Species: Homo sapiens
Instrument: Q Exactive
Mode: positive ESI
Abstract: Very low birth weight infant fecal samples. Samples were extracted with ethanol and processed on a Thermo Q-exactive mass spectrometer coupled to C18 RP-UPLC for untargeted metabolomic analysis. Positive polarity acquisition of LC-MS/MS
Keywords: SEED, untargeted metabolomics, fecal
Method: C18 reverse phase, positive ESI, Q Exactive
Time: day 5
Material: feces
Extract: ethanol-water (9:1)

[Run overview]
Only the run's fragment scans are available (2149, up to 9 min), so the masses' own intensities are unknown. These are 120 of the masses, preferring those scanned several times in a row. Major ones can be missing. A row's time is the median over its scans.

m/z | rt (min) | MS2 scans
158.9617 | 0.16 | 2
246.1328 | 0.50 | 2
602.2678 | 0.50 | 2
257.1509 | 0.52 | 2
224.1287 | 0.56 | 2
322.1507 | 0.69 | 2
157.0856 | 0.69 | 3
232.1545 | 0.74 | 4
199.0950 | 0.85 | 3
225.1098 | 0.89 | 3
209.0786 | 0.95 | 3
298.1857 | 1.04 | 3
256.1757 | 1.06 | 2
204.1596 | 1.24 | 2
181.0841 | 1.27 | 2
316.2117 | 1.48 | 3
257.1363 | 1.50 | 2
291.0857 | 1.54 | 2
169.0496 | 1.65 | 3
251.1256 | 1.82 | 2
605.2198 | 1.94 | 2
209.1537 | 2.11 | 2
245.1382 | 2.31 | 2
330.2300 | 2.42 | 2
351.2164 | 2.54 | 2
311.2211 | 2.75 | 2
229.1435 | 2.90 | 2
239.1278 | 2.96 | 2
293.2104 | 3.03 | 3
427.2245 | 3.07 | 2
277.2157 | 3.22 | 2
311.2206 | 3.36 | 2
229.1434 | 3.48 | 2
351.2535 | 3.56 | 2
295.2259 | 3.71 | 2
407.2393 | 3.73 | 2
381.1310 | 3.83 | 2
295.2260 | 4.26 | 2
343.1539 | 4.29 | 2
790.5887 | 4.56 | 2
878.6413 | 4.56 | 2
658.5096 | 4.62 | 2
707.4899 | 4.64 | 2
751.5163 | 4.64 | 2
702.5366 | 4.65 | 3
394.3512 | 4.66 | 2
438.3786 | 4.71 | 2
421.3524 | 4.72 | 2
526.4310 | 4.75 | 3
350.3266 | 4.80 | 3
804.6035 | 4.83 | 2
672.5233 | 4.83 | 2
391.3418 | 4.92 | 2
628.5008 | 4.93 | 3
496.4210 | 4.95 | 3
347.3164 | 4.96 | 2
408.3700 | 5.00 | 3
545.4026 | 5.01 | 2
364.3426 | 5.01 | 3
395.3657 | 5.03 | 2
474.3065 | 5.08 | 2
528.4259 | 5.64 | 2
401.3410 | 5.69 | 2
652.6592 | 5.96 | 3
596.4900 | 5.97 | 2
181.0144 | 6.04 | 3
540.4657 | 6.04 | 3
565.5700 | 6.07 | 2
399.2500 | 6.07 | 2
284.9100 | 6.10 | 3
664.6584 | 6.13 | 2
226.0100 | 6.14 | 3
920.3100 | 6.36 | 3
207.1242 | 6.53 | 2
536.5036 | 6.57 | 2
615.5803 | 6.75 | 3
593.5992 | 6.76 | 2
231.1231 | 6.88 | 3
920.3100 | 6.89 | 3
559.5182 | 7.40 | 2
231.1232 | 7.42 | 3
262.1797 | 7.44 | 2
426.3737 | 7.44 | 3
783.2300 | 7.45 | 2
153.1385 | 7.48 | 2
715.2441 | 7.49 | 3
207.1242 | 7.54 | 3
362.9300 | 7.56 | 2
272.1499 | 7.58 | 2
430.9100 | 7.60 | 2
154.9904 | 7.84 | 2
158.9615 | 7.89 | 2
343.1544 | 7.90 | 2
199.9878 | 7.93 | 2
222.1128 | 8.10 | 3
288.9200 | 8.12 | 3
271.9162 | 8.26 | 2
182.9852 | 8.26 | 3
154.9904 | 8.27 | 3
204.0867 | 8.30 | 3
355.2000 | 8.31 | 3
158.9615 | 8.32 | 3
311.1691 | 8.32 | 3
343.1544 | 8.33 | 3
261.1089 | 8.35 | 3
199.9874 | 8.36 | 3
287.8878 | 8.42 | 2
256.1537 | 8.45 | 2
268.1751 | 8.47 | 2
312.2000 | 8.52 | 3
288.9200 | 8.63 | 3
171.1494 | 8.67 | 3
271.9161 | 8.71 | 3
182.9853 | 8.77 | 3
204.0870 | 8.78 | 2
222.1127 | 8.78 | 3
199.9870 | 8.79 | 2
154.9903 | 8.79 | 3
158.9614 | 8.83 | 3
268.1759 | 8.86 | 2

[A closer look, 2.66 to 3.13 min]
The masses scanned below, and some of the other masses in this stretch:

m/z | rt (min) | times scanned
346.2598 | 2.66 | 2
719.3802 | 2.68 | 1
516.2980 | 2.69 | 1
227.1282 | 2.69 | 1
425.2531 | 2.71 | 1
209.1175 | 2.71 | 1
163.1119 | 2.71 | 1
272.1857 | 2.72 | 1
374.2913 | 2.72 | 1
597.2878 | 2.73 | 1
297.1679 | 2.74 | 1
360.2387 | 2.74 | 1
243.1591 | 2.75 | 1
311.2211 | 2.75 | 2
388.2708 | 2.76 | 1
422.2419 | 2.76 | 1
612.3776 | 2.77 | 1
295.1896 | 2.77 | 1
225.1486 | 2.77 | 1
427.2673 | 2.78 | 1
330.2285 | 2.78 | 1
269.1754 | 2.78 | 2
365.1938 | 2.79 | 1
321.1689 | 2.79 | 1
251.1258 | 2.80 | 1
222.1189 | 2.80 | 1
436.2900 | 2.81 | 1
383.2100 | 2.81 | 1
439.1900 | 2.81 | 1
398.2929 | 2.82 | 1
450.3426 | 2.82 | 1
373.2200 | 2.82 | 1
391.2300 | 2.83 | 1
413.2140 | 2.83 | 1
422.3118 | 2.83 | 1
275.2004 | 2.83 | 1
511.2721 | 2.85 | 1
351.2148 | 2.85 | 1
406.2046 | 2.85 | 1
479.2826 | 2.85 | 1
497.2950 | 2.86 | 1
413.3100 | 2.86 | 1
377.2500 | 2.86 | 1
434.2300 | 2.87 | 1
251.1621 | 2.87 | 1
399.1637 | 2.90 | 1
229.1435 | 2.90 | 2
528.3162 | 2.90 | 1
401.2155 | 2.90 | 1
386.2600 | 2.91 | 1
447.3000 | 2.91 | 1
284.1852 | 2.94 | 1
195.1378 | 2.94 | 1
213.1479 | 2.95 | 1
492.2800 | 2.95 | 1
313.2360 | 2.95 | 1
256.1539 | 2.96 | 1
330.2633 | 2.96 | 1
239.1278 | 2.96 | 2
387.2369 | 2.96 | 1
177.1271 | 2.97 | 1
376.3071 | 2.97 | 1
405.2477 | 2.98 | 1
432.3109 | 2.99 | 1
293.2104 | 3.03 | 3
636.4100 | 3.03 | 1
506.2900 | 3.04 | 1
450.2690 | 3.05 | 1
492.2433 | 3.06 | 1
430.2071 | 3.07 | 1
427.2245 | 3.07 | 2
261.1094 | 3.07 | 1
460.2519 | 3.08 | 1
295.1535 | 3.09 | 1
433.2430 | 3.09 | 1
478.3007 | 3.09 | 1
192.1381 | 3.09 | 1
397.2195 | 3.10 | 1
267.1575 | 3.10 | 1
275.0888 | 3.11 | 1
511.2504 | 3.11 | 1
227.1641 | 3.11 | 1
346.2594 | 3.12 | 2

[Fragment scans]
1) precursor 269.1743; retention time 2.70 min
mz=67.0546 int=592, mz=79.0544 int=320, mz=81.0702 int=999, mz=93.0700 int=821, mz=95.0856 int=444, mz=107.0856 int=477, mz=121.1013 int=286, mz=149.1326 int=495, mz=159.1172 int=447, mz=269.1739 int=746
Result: The ion is C15H25O4+. Confidence 1.00.
Peaks:
  67.0546: C5H7+
  79.0544: C6H7+ (C9H18O4 lost)
  81.0702: C6H9+ (C9H16O4 lost)
  93.0700: C7H9+ (C8H16O4 lost)
  95.0856: C7H11+ (C8H14O4 lost)
  107.0856: C8H11+ (C7H14O4 lost)
  121.1013: C9H13+ (C6H12O4 lost)
  149.1326: C11H17+ (C4H8O4 lost)
  159.1172: C12H15+
  269.1739: C15H25O4+ precursor

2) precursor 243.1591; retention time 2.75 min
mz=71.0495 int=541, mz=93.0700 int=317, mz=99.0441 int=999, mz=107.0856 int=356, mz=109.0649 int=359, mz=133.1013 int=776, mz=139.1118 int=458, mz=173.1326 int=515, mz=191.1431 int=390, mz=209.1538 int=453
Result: Ion C13H23O4+, likely [M+H]+ of C13H22O4; structure open. Confidence 0.90.
Peaks:
  71.0495: C4H7O+ (C9H16O3 lost)
  93.0700: C7H9+ (C6H14O4 lost)
  99.0441: C5H7O2+ (C8H16O2 lost)
  107.0856: C8H11+ (C5H12O4 lost)
  109.0649: C7H9O+ (C6H14O3 lost)
  133.1013: C10H13+
  139.1118: C9H15O+ (C4H8O3 lost)

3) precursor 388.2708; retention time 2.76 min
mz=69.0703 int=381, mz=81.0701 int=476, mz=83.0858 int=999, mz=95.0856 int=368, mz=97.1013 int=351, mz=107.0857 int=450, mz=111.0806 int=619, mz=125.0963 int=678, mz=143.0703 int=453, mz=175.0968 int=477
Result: Low-mass fragments fit 107.0857 C8H11+, 97.1013 C7H13+, 95.0856 C7H11+, 83.0858 C6H11+, 81.0701 C6H9+, 69.0703 C5H9+. Ranked ion formulas (unconfirmed): C20H38NO6+ 0.48. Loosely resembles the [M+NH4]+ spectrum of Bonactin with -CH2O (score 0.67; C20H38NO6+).

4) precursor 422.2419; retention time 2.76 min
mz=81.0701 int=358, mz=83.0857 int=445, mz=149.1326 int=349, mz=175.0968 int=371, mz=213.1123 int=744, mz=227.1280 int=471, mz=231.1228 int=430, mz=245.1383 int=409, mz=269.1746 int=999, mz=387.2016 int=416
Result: Best ion formula, uncertain: C19H36NO9+.
Peaks:
  81.0701: C6H9+
  83.0857: C6H11+
  149.1326: C11H17+
  175.0968: C8H15O4+
  213.1123: C11H17O4+
  227.1280: C12H19O4+ (C7H17NO5 lost)
  231.1228: C11H19O5+ (C8H17NO4 lost)
  245.1383: C12H21O5+ (C7H15NO4 lost)
  269.1746: C15H25O4+ (C4H11NO5 lost)
  387.2016: C19H31O8+ (H2O + NH3 lost)

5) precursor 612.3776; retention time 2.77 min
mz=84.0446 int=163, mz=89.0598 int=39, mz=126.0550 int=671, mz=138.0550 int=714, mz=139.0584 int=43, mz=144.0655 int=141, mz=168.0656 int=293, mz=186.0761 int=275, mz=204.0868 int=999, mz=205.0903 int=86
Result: Ion C32H54NO10+, likely [M+H]+ of C32H53NO10; structure open. Confidence 0.98. Class: Steroids and steroid derivatives.
Peaks:
  84.0446: C4H6NO+
  126.0550: C6H8NO2+
  138.0550: C7H8NO2+
  144.0655: C6H10NO3+
  168.0656: C8H10NO3+
  186.0761: C8H12NO4+
  204.0868: C8H14NO5+
Candidates for C32H53NO10 [M+H]+, with the chance of each:
  0.17 CC(=O)NC1C(OC2CCC3(C)C(C2)C(O)C(O)C2C4CCC(C(C)CCC(=O)O)C4(C)CCC23)OC(CO)C(O)C1O
  0.11 CC(=O)NC1C(OC2CCC3(C)C(C2)CC(O)C2C3CC(O)C3(C)C(C(C)CCC(=O)O)CCC23)OC(CO)C(O)C1O
  0.06 CC(=O)NC1C(OC2C(O)C3C4CCC(C(C)CCC(=O)O)C4(C)CCC3C3(C)CCC(O)CC23)OC(CO)C(O)C1O (in silico)
  0.66 not listed

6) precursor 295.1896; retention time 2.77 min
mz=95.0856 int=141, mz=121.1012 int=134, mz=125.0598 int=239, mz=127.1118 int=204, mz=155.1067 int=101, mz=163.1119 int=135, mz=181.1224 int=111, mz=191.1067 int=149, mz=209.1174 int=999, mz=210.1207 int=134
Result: Ion C17H27O4+, likely [M+H]+ of C17H26O4; structure open. Confidence 0.87.
Peaks:
  95.0856: C7H11+
  121.1012: C9H13+ (C8H14O4 lost)
  125.0598: C7H9O2+ (C10H18O2 lost)
  127.1118: C8H15O+ (C9H12O3 lost)
  155.1067: C9H15O2+ (C8H12O2 lost)
  163.1119: C11H15O+ (C6H12O3 lost)
  181.1224: C11H17O2+ (C6H10O2 lost)
  191.1067: C12H15O2+ (C5H12O2 lost)
  209.1174: C12H17O3+ (C5H10O lost)

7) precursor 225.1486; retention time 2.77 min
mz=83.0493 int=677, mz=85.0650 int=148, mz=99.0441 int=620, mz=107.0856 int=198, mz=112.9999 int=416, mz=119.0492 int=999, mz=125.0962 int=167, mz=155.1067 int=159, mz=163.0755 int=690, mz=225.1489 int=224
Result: The ion is C13H21O3+. Confidence 1.00.
Peaks:
  83.0493: C5H7O+ (C8H14O2 lost)
  85.0650: C5H9O+ (C8H12O2 lost)
  99.0441: C5H7O2+ (C8H14O lost)
  107.0856: C8H11+ (C5H10O3 lost)
  119.0492: C8H7O+
  125.0962: C8H13O+ (C5H8O2 lost)
  155.1067: C9H15O2+ (C4H6O lost)
  163.0755: C10H11O2+
  225.1489: C13H21O3+ precursor

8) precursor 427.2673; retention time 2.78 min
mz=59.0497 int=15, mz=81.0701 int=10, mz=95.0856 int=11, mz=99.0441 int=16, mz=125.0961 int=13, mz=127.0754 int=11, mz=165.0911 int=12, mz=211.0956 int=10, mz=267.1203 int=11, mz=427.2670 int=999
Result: Ion C21H40NaO7+, likely [M+Na]+ of C21H40O7; structure open. This ion alone may not settle the call. Confidence 0.71.
Peaks:
  59.0497: C3H7O+
  81.0701: C6H9+
  95.0856: C7H11+
  99.0441: C5H7O2+
  125.0961: C8H13O+
  127.0754: C7H11O2+
  165.0911: C10H13O2+
  267.1203: C12H20NaO5+ (C9H20O2 lost)
  427.2670: C21H40NaO7+ precursor

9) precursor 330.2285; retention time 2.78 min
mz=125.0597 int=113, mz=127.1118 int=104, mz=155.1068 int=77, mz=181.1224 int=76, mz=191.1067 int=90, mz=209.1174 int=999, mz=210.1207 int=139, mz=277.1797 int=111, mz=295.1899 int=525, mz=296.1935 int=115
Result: Ion C17H32NO5+, likely [M+NH4]+ of C17H28O5; structure open. Some main peaks are unassigned, so the spectrum may be mixed.

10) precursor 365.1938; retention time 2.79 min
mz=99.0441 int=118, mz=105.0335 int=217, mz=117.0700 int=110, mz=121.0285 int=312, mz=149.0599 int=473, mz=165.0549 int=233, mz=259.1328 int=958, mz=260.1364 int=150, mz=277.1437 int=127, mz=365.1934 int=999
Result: Best ion formula, uncertain: C20H29O6+. This scan alone may not settle the call. Confidence 0.79.
Peaks:
  99.0441: C5H7O2+
  105.0335: C7H5O+
  117.0700: C9H9+
  121.0285: C7H5O2+
  149.0599: C9H9O2+
  165.0549: C9H9O3+
  259.1328: C16H19O3+ (C4H10O3 lost)
  277.1437: C16H21O4+ (C4H8O2 lost)
  365.1934: C20H29O6+ precursor

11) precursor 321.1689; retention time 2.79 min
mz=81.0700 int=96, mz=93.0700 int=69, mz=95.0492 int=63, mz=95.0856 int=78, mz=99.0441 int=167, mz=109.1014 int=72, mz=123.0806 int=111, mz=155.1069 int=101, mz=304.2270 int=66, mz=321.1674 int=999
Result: Low-mass fragments fit 109.1014 C8H13+, 95.0856 C7H11+, 93.0700 C7H9+, 81.0700 C6H9+.

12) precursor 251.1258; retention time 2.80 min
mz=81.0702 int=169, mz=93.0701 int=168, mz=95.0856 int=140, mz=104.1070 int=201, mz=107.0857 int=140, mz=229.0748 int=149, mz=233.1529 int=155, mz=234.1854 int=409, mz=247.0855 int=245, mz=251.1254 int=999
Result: Low-mass fragments fit 107.0857 C8H11+, 104.1070 C5H14NO+, 95.0856 C7H11+, 93.0701 C7H9+, 81.0702 C6H9+. Often a marker: 104.1070 (choline); isomers are possible.

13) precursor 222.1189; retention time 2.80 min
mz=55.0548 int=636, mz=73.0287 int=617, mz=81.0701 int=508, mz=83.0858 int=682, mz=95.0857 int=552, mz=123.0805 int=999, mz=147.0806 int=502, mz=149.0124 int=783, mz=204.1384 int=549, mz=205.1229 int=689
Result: Unknown.

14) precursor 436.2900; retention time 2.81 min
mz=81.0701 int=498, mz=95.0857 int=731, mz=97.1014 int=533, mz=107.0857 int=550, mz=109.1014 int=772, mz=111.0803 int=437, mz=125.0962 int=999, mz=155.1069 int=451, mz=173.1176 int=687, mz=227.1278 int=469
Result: Ion C21H42NO8+, likely [M+NH4]+ of C21H38O8; structure open. This scan alone may not settle the call. Confidence 0.74.
Peaks:
  81.0701: C6H9+
  95.0857: C7H11+
  97.1014: C7H13+
  107.0857: C8H11+
  109.1014: C8H13+
  111.0803: C7H11O+
  125.0962: C8H13O+
  155.1069: C9H15O2+
  173.1176: C9H17O3+
  227.1278: C12H19O4+

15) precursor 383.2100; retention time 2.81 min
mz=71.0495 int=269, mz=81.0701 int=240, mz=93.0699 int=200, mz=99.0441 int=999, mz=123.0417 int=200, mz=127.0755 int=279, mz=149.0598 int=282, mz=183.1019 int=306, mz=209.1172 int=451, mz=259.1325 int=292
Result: Low-mass fragments fit 93.0699 C7H9+, 81.0701 C6H9+.

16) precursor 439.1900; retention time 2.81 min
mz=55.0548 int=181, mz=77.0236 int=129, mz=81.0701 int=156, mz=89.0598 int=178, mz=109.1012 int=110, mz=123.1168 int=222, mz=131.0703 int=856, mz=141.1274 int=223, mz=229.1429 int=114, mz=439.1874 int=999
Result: Low-mass fragments fit 123.1168 C9H15+, 109.1012 C8H13+, 89.0598 C4H9O2+, 81.0701 C6H9+, 77.0236 C2H5O3+, 55.0548 C4H7+. Often a marker: 89.0598 (polyethylene glycol unit); isomers are possible.

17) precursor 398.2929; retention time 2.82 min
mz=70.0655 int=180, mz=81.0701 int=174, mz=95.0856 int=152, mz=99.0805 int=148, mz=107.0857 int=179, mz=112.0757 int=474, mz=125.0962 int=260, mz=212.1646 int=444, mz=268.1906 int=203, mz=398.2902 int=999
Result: Low-mass fragments fit 107.0857 C8H11+, 95.0856 C7H11+, 81.0701 C6H9+, 70.0655 C4H8N+. Often a marker: 70.0655 (proline immonium); isomers are possible. Ranked ion formulas (unconfirmed): C22H40NO5+ 0.30.

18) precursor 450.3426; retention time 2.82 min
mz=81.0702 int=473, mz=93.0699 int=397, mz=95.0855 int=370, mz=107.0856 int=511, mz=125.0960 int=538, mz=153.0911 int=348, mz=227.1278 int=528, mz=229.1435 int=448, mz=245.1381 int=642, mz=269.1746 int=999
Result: Low-mass fragments fit 107.0856 C8H11+, 95.0855 C7H11+, 93.0699 C7H9+, 81.0702 C6H9+. Ranked ion formulas (unconfirmed): C23H48NO7+ 0.39.

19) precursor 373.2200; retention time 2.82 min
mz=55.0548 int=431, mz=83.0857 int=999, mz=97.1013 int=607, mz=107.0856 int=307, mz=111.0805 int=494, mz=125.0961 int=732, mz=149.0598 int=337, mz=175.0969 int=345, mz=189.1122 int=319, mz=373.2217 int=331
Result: Ion C19H33O7+, likely [M+H]+ of C19H32O7; structure open. Confidence 0.70.
Peaks:
  55.0548: C4H7+
  83.0857: C6H11+
  97.1013: C7H13+
  107.0856: C8H11+
  111.0805: C7H11O+
  125.0961: C8H13O+
  149.0598: C9H9O2+
  175.0969: C8H15O4+ (C11H18O3 lost)
  189.1122: C9H17O4+ (C10H16O3 lost)
  373.2217: C19H33O7+ precursor

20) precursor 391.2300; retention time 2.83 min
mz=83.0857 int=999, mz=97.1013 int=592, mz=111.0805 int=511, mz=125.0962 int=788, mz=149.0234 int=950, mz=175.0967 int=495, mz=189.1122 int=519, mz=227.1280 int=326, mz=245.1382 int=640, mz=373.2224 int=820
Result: Best ion formula, uncertain: C19H35O8+.
Peaks:
  83.0857: C6H11+
  97.1013: C7H13+
  111.0805: C7H11O+
  125.0962: C8H13O+
  149.0234: C8H5O3+
  175.0967: C8H15O4+
  189.1122: C9H17O4+
  227.1280: C12H19O4+ (C7H16O4 lost)
  245.1382: C12H21O5+ (C7H14O3 lost)
  373.2224: C19H33O7+ (H2O lost)

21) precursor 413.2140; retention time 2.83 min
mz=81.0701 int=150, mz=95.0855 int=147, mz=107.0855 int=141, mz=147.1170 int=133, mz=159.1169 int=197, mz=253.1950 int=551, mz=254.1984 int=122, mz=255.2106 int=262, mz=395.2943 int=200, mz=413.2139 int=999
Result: Ion C19H34NaO8+, likely [M+Na]+ of C19H34O8; structure open. This scan alone may not settle the call. Confidence 0.76.
Peaks:
  81.0701: C6H9+
  95.0855: C7H11+
  107.0855: C8H11+
  147.1170: C11H15+
  159.1169: C12H15+
  413.2139: C19H34NaO8+ precursor

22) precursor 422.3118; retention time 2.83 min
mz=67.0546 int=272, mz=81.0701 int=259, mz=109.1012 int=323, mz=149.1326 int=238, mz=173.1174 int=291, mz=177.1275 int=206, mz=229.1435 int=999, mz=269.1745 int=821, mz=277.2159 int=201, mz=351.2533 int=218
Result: Appears at about the same time as scan 8, and the two masses fit one molecule, C21H40O7, as [M+Na]+ there and [M+NH4]+ here. Probably MG 18:1;O3, C21H40O7, as [M+NH4]+. Confidence 0.73.
Peaks:
  67.0546: C5H7+
  81.0701: C6H9+
  109.1012: C8H13+
  149.1326: C11H17+
  173.1174: C9H17O3+
  177.1275: C12H17O+
  229.1435: C12H21O4+
  277.2159: C18H29O2+
  351.2533: C21H35O4+

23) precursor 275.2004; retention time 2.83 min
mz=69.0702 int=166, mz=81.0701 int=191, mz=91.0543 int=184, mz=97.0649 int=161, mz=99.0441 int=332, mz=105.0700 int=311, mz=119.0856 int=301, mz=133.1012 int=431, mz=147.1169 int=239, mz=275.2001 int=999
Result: The ion is C18H27O2+. Confidence 1.00. Class: Fatty Acyls. Possibly formed in the source.
Peaks:
  69.0702: C5H9+
  81.0701: C6H9+ (C12H18O2 lost)
  91.0543: C7H7+ (C11H20O2 lost)
  97.0649: C6H9O+ (C12H18O lost)
  99.0441: C5H7O2+ (C13H20 lost)
  105.0700: C8H9+ (C10H18O2 lost)
  119.0856: C9H11+ (C9H16O2 lost)
  133.1012: C10H13+ (C8H14O2 lost)
  147.1169: C11H15+ (C7H12O2 lost)
  275.2001: C18H27O2+ precursor

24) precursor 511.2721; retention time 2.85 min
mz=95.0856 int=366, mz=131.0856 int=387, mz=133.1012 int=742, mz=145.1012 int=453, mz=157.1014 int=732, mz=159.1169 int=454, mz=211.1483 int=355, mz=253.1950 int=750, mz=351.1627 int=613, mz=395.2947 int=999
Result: Ion C27H43O7S+, likely [M+H]+ of C27H42O7S; structure open. Confidence 0.75. Class: Steroids and steroid derivatives.
Peaks:
  95.0856: C7H11+
  131.0856: C10H11+
  133.1012: C10H13+
  145.1012: C11H13+
  157.1014: C12H13+
  159.1169: C12H15+
  211.1483: C16H19+
  253.1950: C19H25+
  351.1627: C19H27O4S+ (C8H16O3 lost)

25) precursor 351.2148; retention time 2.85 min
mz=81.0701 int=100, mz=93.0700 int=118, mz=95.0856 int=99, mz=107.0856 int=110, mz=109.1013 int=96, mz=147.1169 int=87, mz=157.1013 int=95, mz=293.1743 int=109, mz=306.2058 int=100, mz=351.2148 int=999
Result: Ion C20H31O5+, likely [M+H]+ of C20H30O5; structure open. Confidence 0.70.
Peaks:
  81.0701: C6H9+
  93.0700: C7H9+
  95.0856: C7H11+
  107.0856: C8H11+
  109.1013: C8H13+
  147.1169: C11H15+
  157.1013: C12H13+ (C8H18O5 lost)
  293.1743: C17H25O4+ (C3H6O lost)
  351.2148: C20H31O5+ precursor

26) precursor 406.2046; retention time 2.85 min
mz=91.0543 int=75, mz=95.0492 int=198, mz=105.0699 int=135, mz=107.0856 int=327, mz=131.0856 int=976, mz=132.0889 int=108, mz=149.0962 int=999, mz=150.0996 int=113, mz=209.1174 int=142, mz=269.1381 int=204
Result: Ion C18H32NO9+, likely [M+NH4]+ of C18H28O9; structure open. Confidence 0.99.
Peaks:
  91.0543: C7H7+
  95.0492: C6H7O+
  105.0699: C8H9+
  107.0856: C8H11+
  131.0856: C10H11+
  149.0962: C10H13O+
  209.1174: C12H17O3+ (C6H15NO6 lost)
  269.1381: C14H21O5+ (C4H11NO4 lost)

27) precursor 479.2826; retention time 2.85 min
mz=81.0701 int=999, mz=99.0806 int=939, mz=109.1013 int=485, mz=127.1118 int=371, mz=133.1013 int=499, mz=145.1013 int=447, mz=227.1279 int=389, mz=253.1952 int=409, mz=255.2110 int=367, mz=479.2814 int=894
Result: Best ion formula, uncertain: C27H43O5S+. Confidence 0.56.
Peaks:
  81.0701: C6H9+
  99.0806: C6H11O+
  109.1013: C8H13+
  127.1118: C8H15O+
  133.1013: C10H13+
  145.1013: C11H13+
  227.1279: C12H19O4+
  253.1952: C19H25+
  255.2110: C19H27+
  479.2814: C27H43O5S+ precursor

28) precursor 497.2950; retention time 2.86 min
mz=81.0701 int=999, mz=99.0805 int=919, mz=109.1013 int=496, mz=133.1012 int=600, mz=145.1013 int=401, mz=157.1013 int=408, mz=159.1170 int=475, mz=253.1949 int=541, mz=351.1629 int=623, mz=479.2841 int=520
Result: Neutral losses: H2O to 479.2841. Ranked ion formulas (unconfirmed): C23H45O11+ 0.86. The first would be C23H44O11 as [M+H]+. Assuming C23H45O11+: fragments: 479.2841 C23H43O10+, 351.1629 C15H27O9+, 253.1949 C19H25+, 159.1170 C12H15+, 157.1013 C12H13+, 145.1013 C11H13+, 133.1012 C10H13+, 109.1013 C8H13+, 99.0805 C6H11O+, 81.0701 C6H9+.

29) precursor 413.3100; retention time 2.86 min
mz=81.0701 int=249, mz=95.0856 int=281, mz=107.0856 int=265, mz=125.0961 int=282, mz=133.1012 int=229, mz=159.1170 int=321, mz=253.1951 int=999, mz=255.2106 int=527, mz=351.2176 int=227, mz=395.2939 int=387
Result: Low-mass fragments fit 159.1170 C12H15+, 133.1012 C10H13+, 107.0856 C8H11+, 95.0856 C7H11+, 81.0701 C6H9+.

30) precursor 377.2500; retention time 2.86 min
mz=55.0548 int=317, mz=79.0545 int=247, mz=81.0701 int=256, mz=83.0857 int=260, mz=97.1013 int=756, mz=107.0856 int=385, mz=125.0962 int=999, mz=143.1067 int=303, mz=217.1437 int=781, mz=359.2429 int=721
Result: Best ion formula, uncertain: C19H37O7+.
Peaks:
  55.0548: C4H7+
  79.0545: C6H7+
  81.0701: C6H9+
  83.0857: C6H11+
  97.1013: C7H13+
  107.0856: C8H11+
  125.0962: C8H13O+
  143.1067: C8H15O2+
  217.1437: C11H21O4+ (C8H16O3 lost)
  359.2429: C19H35O6+ (H2O lost)

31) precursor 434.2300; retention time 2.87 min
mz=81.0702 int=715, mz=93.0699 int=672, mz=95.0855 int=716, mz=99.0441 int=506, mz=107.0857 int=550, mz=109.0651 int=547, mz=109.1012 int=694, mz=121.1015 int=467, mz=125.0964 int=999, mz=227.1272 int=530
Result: Low-mass fragments fit 121.1015 C9H13+, 109.1012 C8H13+, 107.0857 C8H11+, 95.0855 C7H11+, 93.0699 C7H9+, 81.0702 C6H9+. Ranked ion formulas (unconfirmed): C20H37NO7P+ 0.24.

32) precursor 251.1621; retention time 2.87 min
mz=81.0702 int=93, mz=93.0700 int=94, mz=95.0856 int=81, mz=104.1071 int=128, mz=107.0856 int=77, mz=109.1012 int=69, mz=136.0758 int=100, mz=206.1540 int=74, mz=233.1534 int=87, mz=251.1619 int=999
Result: Low-mass fragments fit 109.1012 C8H13+, 104.1071 C5H14NO+, 95.0856 C7H11+, 81.0702 C6H9+. Often a marker: 104.1071 (choline); isomers are possible.

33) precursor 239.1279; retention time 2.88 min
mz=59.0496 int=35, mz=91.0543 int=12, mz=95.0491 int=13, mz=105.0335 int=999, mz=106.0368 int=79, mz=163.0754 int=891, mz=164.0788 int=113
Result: Ion C13H19O4+, likely [M+H]+ of C13H18O4; structure open. Confidence 0.96. Class: Benzene and substituted derivatives.
Peaks:
  105.0335: C7H5O+ (C6H14O3 lost)
  163.0754: C10H11O2+ (C3H8O2 lost)

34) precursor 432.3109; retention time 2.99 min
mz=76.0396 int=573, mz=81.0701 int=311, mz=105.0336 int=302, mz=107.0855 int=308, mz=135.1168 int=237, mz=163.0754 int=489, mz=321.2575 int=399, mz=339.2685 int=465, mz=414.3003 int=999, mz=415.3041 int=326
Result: The ion is C26H42NO4+. Confidence 1.00.
Peaks:
  76.0396: C2H6NO2+
  81.0701: C6H9+
  105.0336: C7H5O+
  107.0855: C8H11+
  135.1168: C10H15+
  163.0754: C10H11O2+
  321.2575: C24H33+
  339.2685: C24H35O+ (C2H7NO3 lost)
  414.3003: C26H40NO3+ (H2O lost)

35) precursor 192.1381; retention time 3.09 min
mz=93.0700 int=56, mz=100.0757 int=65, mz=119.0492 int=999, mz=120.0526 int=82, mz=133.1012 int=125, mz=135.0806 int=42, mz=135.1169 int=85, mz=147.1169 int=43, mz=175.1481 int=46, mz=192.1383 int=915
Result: Level 3: C12H17NO | [M+H]+ | DEET or isomer | CCN(CC)C(=O)c1cccc(C)c1.
Peaks:
  100.0757: C5H10NO+ (C7H8 lost)
  119.0492: C8H7O+ (C4H11N lost)
  192.1383: C12H18NO+ precursor

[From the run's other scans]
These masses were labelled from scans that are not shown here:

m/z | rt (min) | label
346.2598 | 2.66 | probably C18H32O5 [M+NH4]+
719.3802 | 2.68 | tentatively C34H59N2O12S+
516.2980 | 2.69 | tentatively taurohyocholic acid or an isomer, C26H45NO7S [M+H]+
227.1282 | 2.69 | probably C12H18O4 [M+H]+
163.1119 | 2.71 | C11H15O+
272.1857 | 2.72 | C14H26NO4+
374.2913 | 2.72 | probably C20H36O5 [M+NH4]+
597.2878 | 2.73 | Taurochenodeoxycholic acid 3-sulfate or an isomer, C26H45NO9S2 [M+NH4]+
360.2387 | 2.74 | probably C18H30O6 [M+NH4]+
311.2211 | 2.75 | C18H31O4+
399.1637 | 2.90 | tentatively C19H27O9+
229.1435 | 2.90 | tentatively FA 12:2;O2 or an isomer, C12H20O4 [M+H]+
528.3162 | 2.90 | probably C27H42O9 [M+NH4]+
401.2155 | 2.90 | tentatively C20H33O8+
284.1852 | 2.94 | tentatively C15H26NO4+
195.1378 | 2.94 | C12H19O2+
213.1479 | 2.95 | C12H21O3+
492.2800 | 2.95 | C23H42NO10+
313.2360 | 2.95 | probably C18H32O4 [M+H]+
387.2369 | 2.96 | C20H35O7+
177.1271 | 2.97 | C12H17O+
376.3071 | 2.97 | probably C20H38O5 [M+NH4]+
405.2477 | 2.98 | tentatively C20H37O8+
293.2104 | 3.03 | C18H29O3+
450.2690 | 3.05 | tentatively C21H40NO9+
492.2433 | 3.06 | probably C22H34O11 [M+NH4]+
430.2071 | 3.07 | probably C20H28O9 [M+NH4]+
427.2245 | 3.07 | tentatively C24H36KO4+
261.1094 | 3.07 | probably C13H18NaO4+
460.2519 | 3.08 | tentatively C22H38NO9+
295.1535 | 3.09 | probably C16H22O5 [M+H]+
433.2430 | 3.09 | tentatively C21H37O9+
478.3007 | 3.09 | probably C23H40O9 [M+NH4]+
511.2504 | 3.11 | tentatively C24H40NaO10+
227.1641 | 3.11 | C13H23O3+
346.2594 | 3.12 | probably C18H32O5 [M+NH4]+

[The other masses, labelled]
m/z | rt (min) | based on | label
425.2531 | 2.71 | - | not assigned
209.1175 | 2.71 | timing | probably [M+H-H2O]+ of the molecule that gives 227.1282 (C12H18O4)
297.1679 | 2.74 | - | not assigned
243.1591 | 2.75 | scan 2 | probably C13H22O4 [M+H]+
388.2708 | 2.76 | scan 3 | not assigned
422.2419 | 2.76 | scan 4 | tentatively C19H36NO9+
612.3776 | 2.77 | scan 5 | probably C32H53NO10 [M+H]+
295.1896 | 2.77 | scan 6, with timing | probably [M+H-H2O]+ of the molecule that gives 330.2285 (C17H28O5)
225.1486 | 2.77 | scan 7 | C13H21O3+
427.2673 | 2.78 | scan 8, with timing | probably [M+Na]+ of the molecule that gives 422.3118 (likely MG 18:1;O3)
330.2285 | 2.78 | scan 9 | probably C17H28O5 [M+NH4]+ (the spectrum may be mixed)
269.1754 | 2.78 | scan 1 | C15H25O4+
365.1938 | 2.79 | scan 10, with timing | tentatively C20H29O6+, though it may just be [M+Na]+ of the molecule that gives 360.2387 (C18H30O6)
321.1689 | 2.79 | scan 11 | not assigned
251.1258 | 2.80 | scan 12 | not assigned
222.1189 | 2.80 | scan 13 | not assigned
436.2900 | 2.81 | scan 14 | probably C21H38O8 [M+NH4]+
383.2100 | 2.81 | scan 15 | not assigned
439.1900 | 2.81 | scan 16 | not assigned
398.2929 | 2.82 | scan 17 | not assigned
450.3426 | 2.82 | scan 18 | not assigned
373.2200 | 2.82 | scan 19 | probably C19H32O7 [M+H]+
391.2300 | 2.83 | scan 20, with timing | probably [M+H]+ of the molecule that gives 413.2140 (C19H34O8)
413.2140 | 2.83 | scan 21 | probably C19H34O8 [M+Na]+
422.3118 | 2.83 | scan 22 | likely MG 18:1;O3, C21H40O7 [M+NH4]+
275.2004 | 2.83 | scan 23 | C18H27O2+
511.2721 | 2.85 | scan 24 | probably C27H42O7S [M+H]+
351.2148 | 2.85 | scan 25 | probably C20H30O5 [M+H]+
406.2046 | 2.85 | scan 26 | probably C18H28O9 [M+NH4]+
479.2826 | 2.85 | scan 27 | tentatively C27H43O5S+
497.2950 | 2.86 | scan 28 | not assigned
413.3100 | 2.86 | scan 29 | not assigned
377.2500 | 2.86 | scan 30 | tentatively C19H37O7+
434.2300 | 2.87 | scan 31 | not assigned
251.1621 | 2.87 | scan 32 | not assigned
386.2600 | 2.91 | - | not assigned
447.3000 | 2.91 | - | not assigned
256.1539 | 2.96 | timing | probably [M+NH4]+ of the molecule that gives 239.1278 (C13H18O4)
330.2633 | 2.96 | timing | probably [M+NH4]+ of the molecule that gives 313.2360 (C18H32O4)
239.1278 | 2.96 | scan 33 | probably C13H18O4 [M+H]+
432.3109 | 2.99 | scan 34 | C26H42NO4+
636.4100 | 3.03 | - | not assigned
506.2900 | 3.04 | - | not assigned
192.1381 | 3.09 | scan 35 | tentatively DEET or an isomer, C12H17NO [M+H]+
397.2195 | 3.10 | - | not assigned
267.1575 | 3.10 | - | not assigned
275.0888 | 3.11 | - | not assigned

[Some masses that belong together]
- At 2.69 min, 2 masses probably come from one molecule, C12H18O4: 227.1282 [M+H]+ and 209.1175 [M+H-H2O]+.
- At 2.78 min, 2 masses probably come from one molecule, C17H28O5: 330.2285 [M+NH4]+ and 295.1896 [M+H-H2O]+.
- At 2.83 min, 2 masses probably come from one molecule, C19H34O8: 413.2140 [M+Na]+ and 391.2300 [M+H]+.
- At 2.83 min, 2 masses probably come from one molecule, likely MG 18:1;O3 (C21H40O7): 422.3118 [M+NH4]+ and 427.2673 [M+Na]+.
- At 2.95 min, 2 masses probably come from one molecule, C18H32O4: 313.2360 [M+H]+ and 330.2633 [M+NH4]+.
- At 2.96 min, 2 masses probably come from one molecule, C13H18O4: 239.1278 [M+H]+ and 256.1539 [M+NH4]+.